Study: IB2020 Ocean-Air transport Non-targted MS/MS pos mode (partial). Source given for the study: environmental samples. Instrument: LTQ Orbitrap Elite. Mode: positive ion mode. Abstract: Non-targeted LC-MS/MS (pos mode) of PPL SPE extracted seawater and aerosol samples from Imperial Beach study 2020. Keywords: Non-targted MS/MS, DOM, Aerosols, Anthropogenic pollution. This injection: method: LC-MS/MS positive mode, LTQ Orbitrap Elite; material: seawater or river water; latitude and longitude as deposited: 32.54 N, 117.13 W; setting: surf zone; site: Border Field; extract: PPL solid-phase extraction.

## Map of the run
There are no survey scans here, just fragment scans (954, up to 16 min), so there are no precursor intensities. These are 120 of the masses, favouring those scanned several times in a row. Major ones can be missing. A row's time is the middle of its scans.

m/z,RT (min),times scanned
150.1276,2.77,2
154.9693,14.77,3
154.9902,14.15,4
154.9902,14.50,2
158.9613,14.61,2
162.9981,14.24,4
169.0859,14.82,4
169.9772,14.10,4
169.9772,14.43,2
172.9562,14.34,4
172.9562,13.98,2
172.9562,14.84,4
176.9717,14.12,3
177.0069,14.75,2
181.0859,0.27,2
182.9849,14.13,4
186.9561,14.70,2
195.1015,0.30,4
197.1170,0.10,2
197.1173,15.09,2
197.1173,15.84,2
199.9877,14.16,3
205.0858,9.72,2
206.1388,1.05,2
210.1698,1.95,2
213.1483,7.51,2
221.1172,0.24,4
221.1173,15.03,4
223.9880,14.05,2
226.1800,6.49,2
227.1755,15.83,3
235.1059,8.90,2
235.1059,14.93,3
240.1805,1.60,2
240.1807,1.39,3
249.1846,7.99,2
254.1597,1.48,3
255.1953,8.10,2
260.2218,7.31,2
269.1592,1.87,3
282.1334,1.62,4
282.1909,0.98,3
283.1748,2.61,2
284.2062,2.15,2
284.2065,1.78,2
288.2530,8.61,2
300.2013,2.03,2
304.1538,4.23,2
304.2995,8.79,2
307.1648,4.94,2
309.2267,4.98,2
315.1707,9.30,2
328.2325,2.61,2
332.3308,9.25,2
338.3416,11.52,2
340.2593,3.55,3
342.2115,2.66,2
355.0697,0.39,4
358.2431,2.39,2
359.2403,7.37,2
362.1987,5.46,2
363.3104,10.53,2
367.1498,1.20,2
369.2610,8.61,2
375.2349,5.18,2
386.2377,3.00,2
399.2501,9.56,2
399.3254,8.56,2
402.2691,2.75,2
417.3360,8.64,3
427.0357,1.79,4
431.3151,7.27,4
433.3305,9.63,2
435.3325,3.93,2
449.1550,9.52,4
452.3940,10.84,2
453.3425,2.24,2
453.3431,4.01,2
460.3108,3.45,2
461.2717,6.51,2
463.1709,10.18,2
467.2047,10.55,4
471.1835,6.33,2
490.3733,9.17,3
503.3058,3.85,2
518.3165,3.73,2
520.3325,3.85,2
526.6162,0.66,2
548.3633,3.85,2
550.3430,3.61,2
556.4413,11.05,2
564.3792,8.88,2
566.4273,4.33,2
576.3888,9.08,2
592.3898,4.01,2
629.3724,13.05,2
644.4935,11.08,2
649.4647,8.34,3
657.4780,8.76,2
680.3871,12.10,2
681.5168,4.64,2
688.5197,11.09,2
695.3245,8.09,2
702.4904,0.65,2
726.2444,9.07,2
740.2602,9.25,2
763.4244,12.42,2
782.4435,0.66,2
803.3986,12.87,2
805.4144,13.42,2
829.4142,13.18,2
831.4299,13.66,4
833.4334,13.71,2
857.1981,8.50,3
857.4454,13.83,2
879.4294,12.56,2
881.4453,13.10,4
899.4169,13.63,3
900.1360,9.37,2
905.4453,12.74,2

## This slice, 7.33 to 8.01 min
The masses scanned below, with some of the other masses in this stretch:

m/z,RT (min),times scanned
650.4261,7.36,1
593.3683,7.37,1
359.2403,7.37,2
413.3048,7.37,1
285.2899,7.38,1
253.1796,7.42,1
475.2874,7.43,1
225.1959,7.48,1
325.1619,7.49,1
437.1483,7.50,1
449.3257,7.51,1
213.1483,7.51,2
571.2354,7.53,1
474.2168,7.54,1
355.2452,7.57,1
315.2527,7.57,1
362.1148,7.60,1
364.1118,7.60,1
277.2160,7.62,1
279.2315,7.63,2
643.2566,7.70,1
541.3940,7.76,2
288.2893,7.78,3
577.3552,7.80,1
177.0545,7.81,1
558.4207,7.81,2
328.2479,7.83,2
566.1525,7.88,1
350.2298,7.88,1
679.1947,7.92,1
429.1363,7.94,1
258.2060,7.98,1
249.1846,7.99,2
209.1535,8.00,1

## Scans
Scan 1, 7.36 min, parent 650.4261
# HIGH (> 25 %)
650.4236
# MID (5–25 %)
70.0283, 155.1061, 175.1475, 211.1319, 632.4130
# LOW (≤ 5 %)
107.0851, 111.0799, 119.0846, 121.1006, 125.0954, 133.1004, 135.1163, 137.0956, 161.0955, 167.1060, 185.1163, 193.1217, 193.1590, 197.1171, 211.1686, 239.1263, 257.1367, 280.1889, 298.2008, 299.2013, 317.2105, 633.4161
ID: Tentative composition C36H60NO9+. (p = 0.61).
Peaks:
650.4236 = C36H60NO9+ precursor
632.4130 = C36H58NO8+ (H2O lost)
317.2105 = C20H29O3+
298.2008 = C16H28NO4+
280.1889 = C16H26NO3+
257.1367 = C13H21O5+
239.1263 = C13H19O4+
211.1686 = C13H23O2+
211.1319 = C12H19O3+
197.1171 = C11H17O3+
193.1217 = C12H17O2+
185.1163 = C10H17O3+
175.1475 = C13H19+
167.1060 = C10H15O2+
161.0955 = C11H13O+
155.1061 = C9H15O2+
137.0956 = C9H13O+
135.1163 = C10H15+
133.1004 = C10H13+
125.0954 = C8H13O+
121.1006 = C9H13+
119.0846 = C9H11+
111.0799 = C7H11O+
107.0851 = C8H11+
70.0283 = C3H4NO+

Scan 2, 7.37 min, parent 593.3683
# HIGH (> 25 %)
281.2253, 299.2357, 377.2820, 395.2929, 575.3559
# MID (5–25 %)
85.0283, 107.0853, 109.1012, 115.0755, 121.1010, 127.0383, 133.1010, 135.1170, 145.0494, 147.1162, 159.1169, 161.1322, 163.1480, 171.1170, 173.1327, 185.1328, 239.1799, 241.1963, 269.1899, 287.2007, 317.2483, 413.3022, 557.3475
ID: Ion C33H53O9+, likely [M+H]+ of C33H52O9; structure open. (p = 0.83).
Peaks:
575.3559 = C33H51O8+ (H2O lost)
413.3022 = C27H41O3+
395.2929 = C27H39O2+
299.2357 = C21H31O+
281.2253 = C21H29+
171.1170 = C13H15+
163.1480 = C12H19+
161.1322 = C12H17+
159.1169 = C12H15+
147.1162 = C11H15+
145.0494 = C6H9O4+
135.1170 = C10H15+
133.1010 = C10H13+
127.0383 = C6H7O3+
121.1010 = C9H13+
115.0755 = C6H11O2+
109.1012 = C8H13+
107.0853 = C8H11+
85.0283 = C4H5O2+

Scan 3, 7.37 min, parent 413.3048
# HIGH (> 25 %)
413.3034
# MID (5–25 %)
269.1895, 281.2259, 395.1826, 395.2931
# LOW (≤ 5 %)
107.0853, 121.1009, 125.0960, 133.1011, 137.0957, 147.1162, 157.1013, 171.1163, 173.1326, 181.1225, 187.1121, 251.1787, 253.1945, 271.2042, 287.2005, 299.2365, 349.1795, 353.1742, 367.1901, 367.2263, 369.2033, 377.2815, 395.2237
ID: Ion formula C27H41O3+; adduct and structure open. (p = 1.00).
Peaks:
413.3034 = C27H41O3+ precursor
395.2931 = C27H39O2+ (H2O lost)
377.2815 = C27H37O+ (2 H2O lost)
299.2365 = C21H31O+
281.2259 = C21H29+
271.2042 = C19H27O+
269.1895 = C19H25O+
253.1945 = C19H25+
251.1787 = C19H23+
173.1326 = C13H17+
171.1163 = C13H15+
157.1013 = C12H13+
147.1162 = C11H15+
137.0957 = C9H13O+
133.1011 = C10H13+
125.0960 = C8H13O+
121.1009 = C9H13+
107.0853 = C8H11+

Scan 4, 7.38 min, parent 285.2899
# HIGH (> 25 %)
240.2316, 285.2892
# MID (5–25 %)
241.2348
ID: Tentatively N-[3-(Dimethylamino)propyl]dodecanamide, CCCCCCCCCCCC(=O)NCCCN(C)C or a related isomer (C17H36N2O, [M+H]+). (p = 0.52).
Peaks:
285.2892 = C17H37N2O+ precursor
240.2316 = C15H30NO+ (C2H7N lost)

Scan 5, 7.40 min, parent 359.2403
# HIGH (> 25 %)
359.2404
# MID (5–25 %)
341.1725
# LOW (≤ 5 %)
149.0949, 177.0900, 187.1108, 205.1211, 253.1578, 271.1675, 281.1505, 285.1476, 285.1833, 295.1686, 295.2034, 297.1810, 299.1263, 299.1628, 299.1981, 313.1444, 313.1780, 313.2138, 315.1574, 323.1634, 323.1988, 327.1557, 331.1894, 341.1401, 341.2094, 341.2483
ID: Small ions: 149.0949 C10H13O+.

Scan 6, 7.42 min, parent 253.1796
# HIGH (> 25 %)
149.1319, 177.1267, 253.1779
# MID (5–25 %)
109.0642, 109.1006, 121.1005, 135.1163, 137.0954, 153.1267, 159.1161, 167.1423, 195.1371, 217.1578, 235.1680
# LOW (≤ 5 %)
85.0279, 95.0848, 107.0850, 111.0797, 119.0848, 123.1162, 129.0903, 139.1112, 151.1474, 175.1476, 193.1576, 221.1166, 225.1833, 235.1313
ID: Ion C15H25O3+, likely [M+H]+ of C15H24O3; structure open. (p = 0.87).
Peaks:
253.1779 = C15H25O3+ precursor
235.1680 = C15H23O2+ (H2O lost)
225.1833 = C14H25O2+ (CO lost)
217.1578 = C15H21O+ (2 H2O lost)
195.1371 = C12H19O2+ (C3H6O lost)
193.1576 = C13H21O+ (C2H4O2 lost)
177.1267 = C12H17O+ (C3H8O2 lost)
175.1476 = C13H19+ (C2H6O3 lost)
167.1423 = C11H19O+ (C4H6O2 lost)
159.1161 = C12H15+
153.1267 = C10H17O+
151.1474 = C11H19+
149.1319 = C11H17+
139.1112 = C9H15O+
137.0954 = C9H13O+
135.1163 = C10H15+
123.1162 = C9H15+
121.1005 = C9H13+
119.0848 = C9H11+
111.0797 = C7H11O+
109.1006 = C8H13+
109.0642 = C7H9O+
107.0850 = C8H11+
95.0848 = C7H11+
85.0279 = C4H5O2+

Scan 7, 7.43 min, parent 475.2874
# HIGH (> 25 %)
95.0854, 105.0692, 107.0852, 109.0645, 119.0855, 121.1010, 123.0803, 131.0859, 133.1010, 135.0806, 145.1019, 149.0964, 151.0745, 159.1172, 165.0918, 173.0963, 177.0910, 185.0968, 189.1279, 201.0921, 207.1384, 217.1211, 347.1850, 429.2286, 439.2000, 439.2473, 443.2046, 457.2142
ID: Ion formula C22H44NaO9+; adduct and structure open. This ion alone may not settle the call.

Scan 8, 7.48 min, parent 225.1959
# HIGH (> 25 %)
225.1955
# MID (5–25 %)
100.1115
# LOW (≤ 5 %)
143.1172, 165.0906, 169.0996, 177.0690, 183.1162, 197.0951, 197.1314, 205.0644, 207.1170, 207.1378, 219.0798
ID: Likely Dicyclohexylurea, O=C(NC1CCCCC1)NC1CCCCC1 (C13H24N2O, [M+H]+). (p = 0.84).
Peaks:
225.1955 = C13H25N2O+ precursor
143.1172 = C7H15N2O+ (*NC(=O)NC1CCCCC1)
100.1115 = C6H14N+ (*NC1CCCCC1)
Possible structures for C13H24N2O [M+H]+ (probability):
Dicyclohexylurea, O=C(NC1CCCCC1)NC1CCCCC1: 84%
something else: 16%

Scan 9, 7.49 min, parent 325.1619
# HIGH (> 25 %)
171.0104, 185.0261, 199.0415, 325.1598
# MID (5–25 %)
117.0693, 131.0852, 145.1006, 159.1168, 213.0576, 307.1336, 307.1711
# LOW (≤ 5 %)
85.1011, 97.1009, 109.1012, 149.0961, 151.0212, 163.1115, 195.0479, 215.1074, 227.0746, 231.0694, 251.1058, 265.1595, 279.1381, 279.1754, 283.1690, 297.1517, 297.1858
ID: Small ions: 163.1115 C11H15O+, 145.1006 C11H13+, 131.0852 C10H11+, 117.0693 C9H9+, 109.1012 C8H13+, 97.1009 C7H13+, 85.1011 C6H13+.

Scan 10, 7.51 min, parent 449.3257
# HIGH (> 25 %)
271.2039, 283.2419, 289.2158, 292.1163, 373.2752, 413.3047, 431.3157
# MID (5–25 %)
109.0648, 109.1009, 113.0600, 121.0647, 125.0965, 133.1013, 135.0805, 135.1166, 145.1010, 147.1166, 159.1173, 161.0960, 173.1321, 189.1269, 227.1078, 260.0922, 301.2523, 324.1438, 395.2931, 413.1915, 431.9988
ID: Ion formula C27H45O5+; adduct and structure open.

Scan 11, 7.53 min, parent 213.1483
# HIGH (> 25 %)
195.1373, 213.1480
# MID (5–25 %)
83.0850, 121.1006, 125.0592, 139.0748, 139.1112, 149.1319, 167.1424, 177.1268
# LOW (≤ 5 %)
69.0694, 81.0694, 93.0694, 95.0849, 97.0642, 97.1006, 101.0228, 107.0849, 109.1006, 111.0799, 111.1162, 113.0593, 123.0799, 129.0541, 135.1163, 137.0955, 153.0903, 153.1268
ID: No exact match. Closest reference: Loliolide, CC1(C)CC(O)CC2(C)OC(=O)C=C12 ([M+H]+ 197.1172), shifted by +16.0313 (+CH4). Formula C12H20O3, [M+H]+. The formula is firmer than the structure.
Peaks:
213.1480 = C12H21O3+ precursor
195.1373 = C12H19O2+ (H2O lost)
177.1268 = C12H17O+ (2 H2O lost)
167.1424 = C11H19O+ (CH2O2 lost)
153.1268 = C10H17O+ (C2H4O2 lost)
153.0903 = C9H13O2+ (C3H8O lost)
149.1319 = C11H17+ (CH2O2 + H2O lost)
139.1112 = C9H15O+ (C3H6O2 lost)
139.0748 = C8H11O2+ (C4H10O lost)
137.0955 = C9H13O+ (C3H8O2 lost)
135.1163 = C10H15+ (C2H6O3 lost)
123.0799 = C8H11O+ (C4H10O2 lost)
121.1006 = C9H13+ (C3H8O3 lost)
113.0593 = C6H9O2+
111.1162 = C8H15+
111.0799 = C7H11O+
109.1006 = C8H13+
107.0849 = C8H11+
97.1006 = C7H13+
95.0849 = C7H11+
93.0694 = C7H9+
81.0694 = C6H9+

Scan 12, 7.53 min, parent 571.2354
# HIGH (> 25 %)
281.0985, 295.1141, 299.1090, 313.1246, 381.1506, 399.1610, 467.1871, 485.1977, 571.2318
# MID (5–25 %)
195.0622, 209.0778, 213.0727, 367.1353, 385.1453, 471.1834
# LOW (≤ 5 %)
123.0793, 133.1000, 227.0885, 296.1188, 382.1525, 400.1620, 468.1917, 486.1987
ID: Ion C25H40NaO13+, likely [M+Na]+ of C25H40O13; structure open. (p = 0.96). Class: Carboxylic acids and derivatives.
Peaks:
571.2318 = C25H40NaO13+ precursor
485.1977 = C21H34NaO11+ (C4H6O2 lost)
471.1834 = C22H31O11+
467.1871 = C21H32NaO10+
399.1610 = C17H28NaO9+
385.1453 = C16H26NaO9+
381.1506 = C17H26NaO8+
367.1353 = C16H24NaO8+
313.1246 = C13H22NaO7+
299.1090 = C12H20NaO7+
295.1141 = C13H20NaO6+
281.0985 = C12H18NaO6+
227.0885 = C9H16NaO5+
213.0727 = C8H14NaO5+
209.0778 = C9H14NaO4+
195.0622 = C8H12NaO4+
Possible structures for C25H40O13 [M+Na]+ (probability):
COC(=O)CC(C)OC(=O)CC(C)OC(=O)CC(C)OC(=O)CC(C)OC(=O)CC(C)OC(=O)CC(C)O (in silico): 18%
CCC(O)C(=O)OC(CC)C(=O)OC(CC)C(=O)OC(CC)C(=O)OC(CC)C(=O)OC(CC)C(=O)OC: 4%
something else: 78%

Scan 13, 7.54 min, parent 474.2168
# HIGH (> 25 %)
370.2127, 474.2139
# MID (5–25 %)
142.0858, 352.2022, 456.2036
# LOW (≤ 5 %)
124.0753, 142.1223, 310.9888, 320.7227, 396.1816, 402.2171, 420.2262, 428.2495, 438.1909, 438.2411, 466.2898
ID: Mass differences fit H2O to 456.2036. Small ions: 142.0858 C7H12NO2+.

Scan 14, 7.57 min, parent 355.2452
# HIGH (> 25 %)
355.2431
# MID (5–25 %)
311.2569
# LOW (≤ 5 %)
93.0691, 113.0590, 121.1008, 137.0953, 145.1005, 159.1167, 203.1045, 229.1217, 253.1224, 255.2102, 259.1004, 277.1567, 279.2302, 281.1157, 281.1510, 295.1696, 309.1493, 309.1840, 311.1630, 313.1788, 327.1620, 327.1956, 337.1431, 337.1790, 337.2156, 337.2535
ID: Small ions: 145.1005 C11H13+, 137.0953 C9H13O+, 121.1008 C9H13+, 113.0590 C6H9O2+, 93.0691 C7H9+.

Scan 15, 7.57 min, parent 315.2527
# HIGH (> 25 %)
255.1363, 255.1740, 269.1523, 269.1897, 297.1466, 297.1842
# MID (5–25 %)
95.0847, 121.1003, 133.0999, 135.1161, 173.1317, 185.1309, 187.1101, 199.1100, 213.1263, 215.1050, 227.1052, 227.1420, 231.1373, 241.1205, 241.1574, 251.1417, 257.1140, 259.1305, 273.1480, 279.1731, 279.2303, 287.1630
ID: Tentative composition C18H35O4+. This spectrum alone may not be enough to confirm it.

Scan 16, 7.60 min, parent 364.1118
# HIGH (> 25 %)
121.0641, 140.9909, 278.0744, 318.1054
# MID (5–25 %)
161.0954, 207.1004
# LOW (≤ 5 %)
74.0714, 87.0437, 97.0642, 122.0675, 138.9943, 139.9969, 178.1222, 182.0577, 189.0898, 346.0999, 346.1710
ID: Tentative composition C19H21ClNO4+. The selected precursor is its M+2 isotope peak.

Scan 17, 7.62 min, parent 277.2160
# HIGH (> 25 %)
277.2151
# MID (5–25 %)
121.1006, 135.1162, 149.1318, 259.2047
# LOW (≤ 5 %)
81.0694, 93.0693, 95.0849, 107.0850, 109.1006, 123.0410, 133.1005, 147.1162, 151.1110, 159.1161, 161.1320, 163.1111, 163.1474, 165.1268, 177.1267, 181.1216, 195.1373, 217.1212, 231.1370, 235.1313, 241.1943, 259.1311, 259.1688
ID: Ion formula C18H29O2+; adduct and structure open. (p = 1.00). Class: Fatty Acyls.
Peaks:
277.2151 = C18H29O2+ precursor
259.2047 = C18H27O+ (H2O lost)
241.1943 = C18H25+ (2 H2O lost)
195.1373 = C12H19O2+ (C6H10 lost)
181.1216 = C11H17O2+ (C7H12 lost)
177.1267 = C12H17O+
165.1268 = C11H17O+
163.1474 = C12H19+
163.1111 = C11H15O+
161.1320 = C12H17+
159.1161 = C12H15+
151.1110 = C10H15O+
149.1318 = C11H17+
147.1162 = C11H15+
135.1162 = C10H15+
133.1005 = C10H13+
121.1006 = C9H13+
109.1006 = C8H13+
107.0850 = C8H11+
95.0849 = C7H11+
93.0693 = C7H9+
81.0694 = C6H9+

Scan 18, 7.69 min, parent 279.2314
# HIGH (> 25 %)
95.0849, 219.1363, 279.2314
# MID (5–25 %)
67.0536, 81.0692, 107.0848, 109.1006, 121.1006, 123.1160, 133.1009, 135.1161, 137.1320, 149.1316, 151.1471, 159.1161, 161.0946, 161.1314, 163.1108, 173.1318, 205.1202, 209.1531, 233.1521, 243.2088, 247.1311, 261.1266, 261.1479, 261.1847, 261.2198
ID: Ion C18H31O2+, likely [M+H]+ of C18H30O2; structure open. (p = 0.82).
Peaks:
279.2314 = C18H31O2+ precursor
261.2198 = C18H29O+ (H2O lost)
243.2088 = C18H27+ (2 H2O lost)
209.1531 = C13H21O2+ (C5H10 lost)
163.1108 = C11H15O+
161.1314 = C12H17+
151.1471 = C11H19+
149.1316 = C11H17+
137.1320 = C10H17+
135.1161 = C10H15+
133.1009 = C10H13+
123.1160 = C9H15+
121.1006 = C9H13+
109.1006 = C8H13+
107.0848 = C8H11+
95.0849 = C7H11+
81.0692 = C6H9+
67.0536 = C5H7+

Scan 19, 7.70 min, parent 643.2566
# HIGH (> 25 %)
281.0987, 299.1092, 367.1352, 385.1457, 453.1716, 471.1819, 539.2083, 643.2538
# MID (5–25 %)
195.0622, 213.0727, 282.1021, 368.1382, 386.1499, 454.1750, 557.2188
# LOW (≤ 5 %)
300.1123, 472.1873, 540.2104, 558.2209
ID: Likely CC(O)CC(=O)OC(C)CC(=O)OC(C)CC(=O)OC(C)CC(=O)OC(C)CC(=O)OC(C)CC(=O)OC(C)CC(=O)O (C28H44O15, [M+Na]+). (p = 0.80).
Peaks:
643.2538 = C28H44NaO15+ precursor
471.1819 = C20H32NaO11+
453.1716 = C20H30NaO10+
385.1457 = C16H26NaO9+
367.1352 = C16H24NaO8+
299.1092 = C12H20NaO7+
281.0987 = C12H18NaO6+
213.0727 = C8H14NaO5+
195.0622 = C8H12NaO4+
Possible structures for C28H44O15 [M+Na]+ (probability):
CC(O)CC(=O)OC(C)CC(=O)OC(C)CC(=O)OC(C)CC(=O)OC(C)CC(=O)OC(C)CC(=O)OC(C)CC(=O)O: 80%
something else: 20%

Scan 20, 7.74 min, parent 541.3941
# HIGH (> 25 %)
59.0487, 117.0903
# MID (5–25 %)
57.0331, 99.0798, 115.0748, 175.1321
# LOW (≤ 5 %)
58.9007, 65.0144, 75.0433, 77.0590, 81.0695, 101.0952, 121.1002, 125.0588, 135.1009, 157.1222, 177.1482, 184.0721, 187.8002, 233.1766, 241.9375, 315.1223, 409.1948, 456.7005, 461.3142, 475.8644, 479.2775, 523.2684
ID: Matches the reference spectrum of PPG (9). Formula C27H56O10, ion [M+H]+, structure CC(O)COC(C)COC(C)COC(C)COC(C)COC(C)COC(C)COC(C)COC(C)CO. Belongs to Organic oxygen compounds > Organooxygen compounds.
Peaks:
175.1321 = C9H19O3+
117.0903 = C6H13O2+
115.0748 = C6H11O2+
101.0952 = C6H13O+
99.0798 = C6H11O+
59.0487 = C3H7O+
57.0331 = C3H5O+

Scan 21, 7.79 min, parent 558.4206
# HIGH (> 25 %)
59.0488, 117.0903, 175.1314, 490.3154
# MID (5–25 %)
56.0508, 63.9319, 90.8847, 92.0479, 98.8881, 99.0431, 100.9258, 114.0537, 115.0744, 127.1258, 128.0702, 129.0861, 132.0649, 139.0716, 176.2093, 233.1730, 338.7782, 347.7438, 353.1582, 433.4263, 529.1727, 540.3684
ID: Appears at about the same time as scan 20, and together they fit one molecule, C27H56O10, as [M+H]+ there and [M+NH4]+ here. So this ion is probably C27H60NO10+.
Peaks:
233.1730 = C12H25O4+
175.1314 = C9H19O3+
117.0903 = C6H13O2+
115.0744 = C6H11O2+
99.0431 = C5H7O2+
59.0488 = C3H7O+

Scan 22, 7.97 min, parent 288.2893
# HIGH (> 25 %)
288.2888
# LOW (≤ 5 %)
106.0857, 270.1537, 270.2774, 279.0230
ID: Ion C17H38NO2+, likely [M+H]+ of C17H37NO2; structure open. (p = 0.72).
Peaks:
288.2888 = C17H38NO2+ precursor
270.2774 = C17H36NO+ (H2O lost)
106.0857 = C4H12NO2+
Possible structures for C17H34O2 [M+NH4]+ (probability):
Methyl hexadecanoate, CCCCCCCCCCCCCCCC(=O)OC: 10%
something else: 90%

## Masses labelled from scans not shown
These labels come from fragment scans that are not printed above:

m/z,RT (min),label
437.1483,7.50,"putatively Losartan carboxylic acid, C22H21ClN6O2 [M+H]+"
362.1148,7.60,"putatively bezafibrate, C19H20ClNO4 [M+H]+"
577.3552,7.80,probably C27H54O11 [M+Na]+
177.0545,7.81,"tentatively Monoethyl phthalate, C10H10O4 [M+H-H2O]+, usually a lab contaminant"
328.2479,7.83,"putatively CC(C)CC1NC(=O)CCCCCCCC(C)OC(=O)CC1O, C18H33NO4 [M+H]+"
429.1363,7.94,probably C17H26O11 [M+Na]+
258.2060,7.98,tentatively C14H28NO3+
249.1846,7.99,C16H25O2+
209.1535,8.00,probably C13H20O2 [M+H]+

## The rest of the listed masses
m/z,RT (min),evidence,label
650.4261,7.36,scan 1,tentatively C36H60NO9+
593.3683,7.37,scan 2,probably C33H52O9 [M+H]+
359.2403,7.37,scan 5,unknown
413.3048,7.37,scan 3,C27H41O3+
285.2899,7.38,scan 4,"tentatively N-[3-(Dimethylamino)propyl]dodecanamide or an isomer, C17H36N2O [M+H]+, usually a lab contaminant"
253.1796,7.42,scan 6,probably C15H24O3 [M+H]+
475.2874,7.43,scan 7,probably C22H44NaO9+
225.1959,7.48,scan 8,"likely Dicyclohexylurea, C13H24N2O [M+H]+, usually a lab contaminant"
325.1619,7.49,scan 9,unknown
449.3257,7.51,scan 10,probably C27H45O5+
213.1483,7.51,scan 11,probably C12H20O3 [M+H]+
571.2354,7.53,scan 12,probably C25H40O13 [M+Na]+
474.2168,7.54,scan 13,unknown
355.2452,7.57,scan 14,unknown
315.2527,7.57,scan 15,tentatively C18H35O4+
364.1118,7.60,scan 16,perhaps an isotope peak of C19H21ClNO4+
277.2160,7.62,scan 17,C18H29O2+
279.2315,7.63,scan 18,probably C18H30O2 [M+H]+
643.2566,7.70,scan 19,"likely CC(O)CC(=O)OC(C)CC(=O)OC(C)CC(=O)OC(C)CC(=O)OC(C)CC(=O)OC(C)CC(=O)OC(C)CC(=O)O, C28H44O15 [M+Na]+, usually a lab contaminant"
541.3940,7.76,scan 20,"putatively PPG (9), C27H56O10 [M+H]+, usually a lab contaminant"
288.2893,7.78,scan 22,probably C17H37NO2 [M+H]+
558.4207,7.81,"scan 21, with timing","probably [M+NH4]+ of the molecule that gives 541.3940 (putatively PPG (9)), usually a lab contaminant"
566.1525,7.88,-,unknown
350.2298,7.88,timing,probably [M+Na]+ of the molecule that gives 328.2479 (putatively CC(C)CC1NC(=O)CCCCCCCC(C)OC(=O)CC1O)
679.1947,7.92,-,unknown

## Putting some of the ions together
- At 7.76 min, 2 masses probably come from one molecule, putatively PPG (9) (C27H56O10), usually a lab contaminant: 541.3940 [M+H]+ and 558.4207 [M+NH4]+.
- At 7.83 min, 2 masses probably come from one molecule, putatively CC(C)CC1NC(=O)CCCCCCCC(C)OC(=O)CC1O (C18H33NO4): 328.2479 [M+H]+ and 350.2298 [M+Na]+.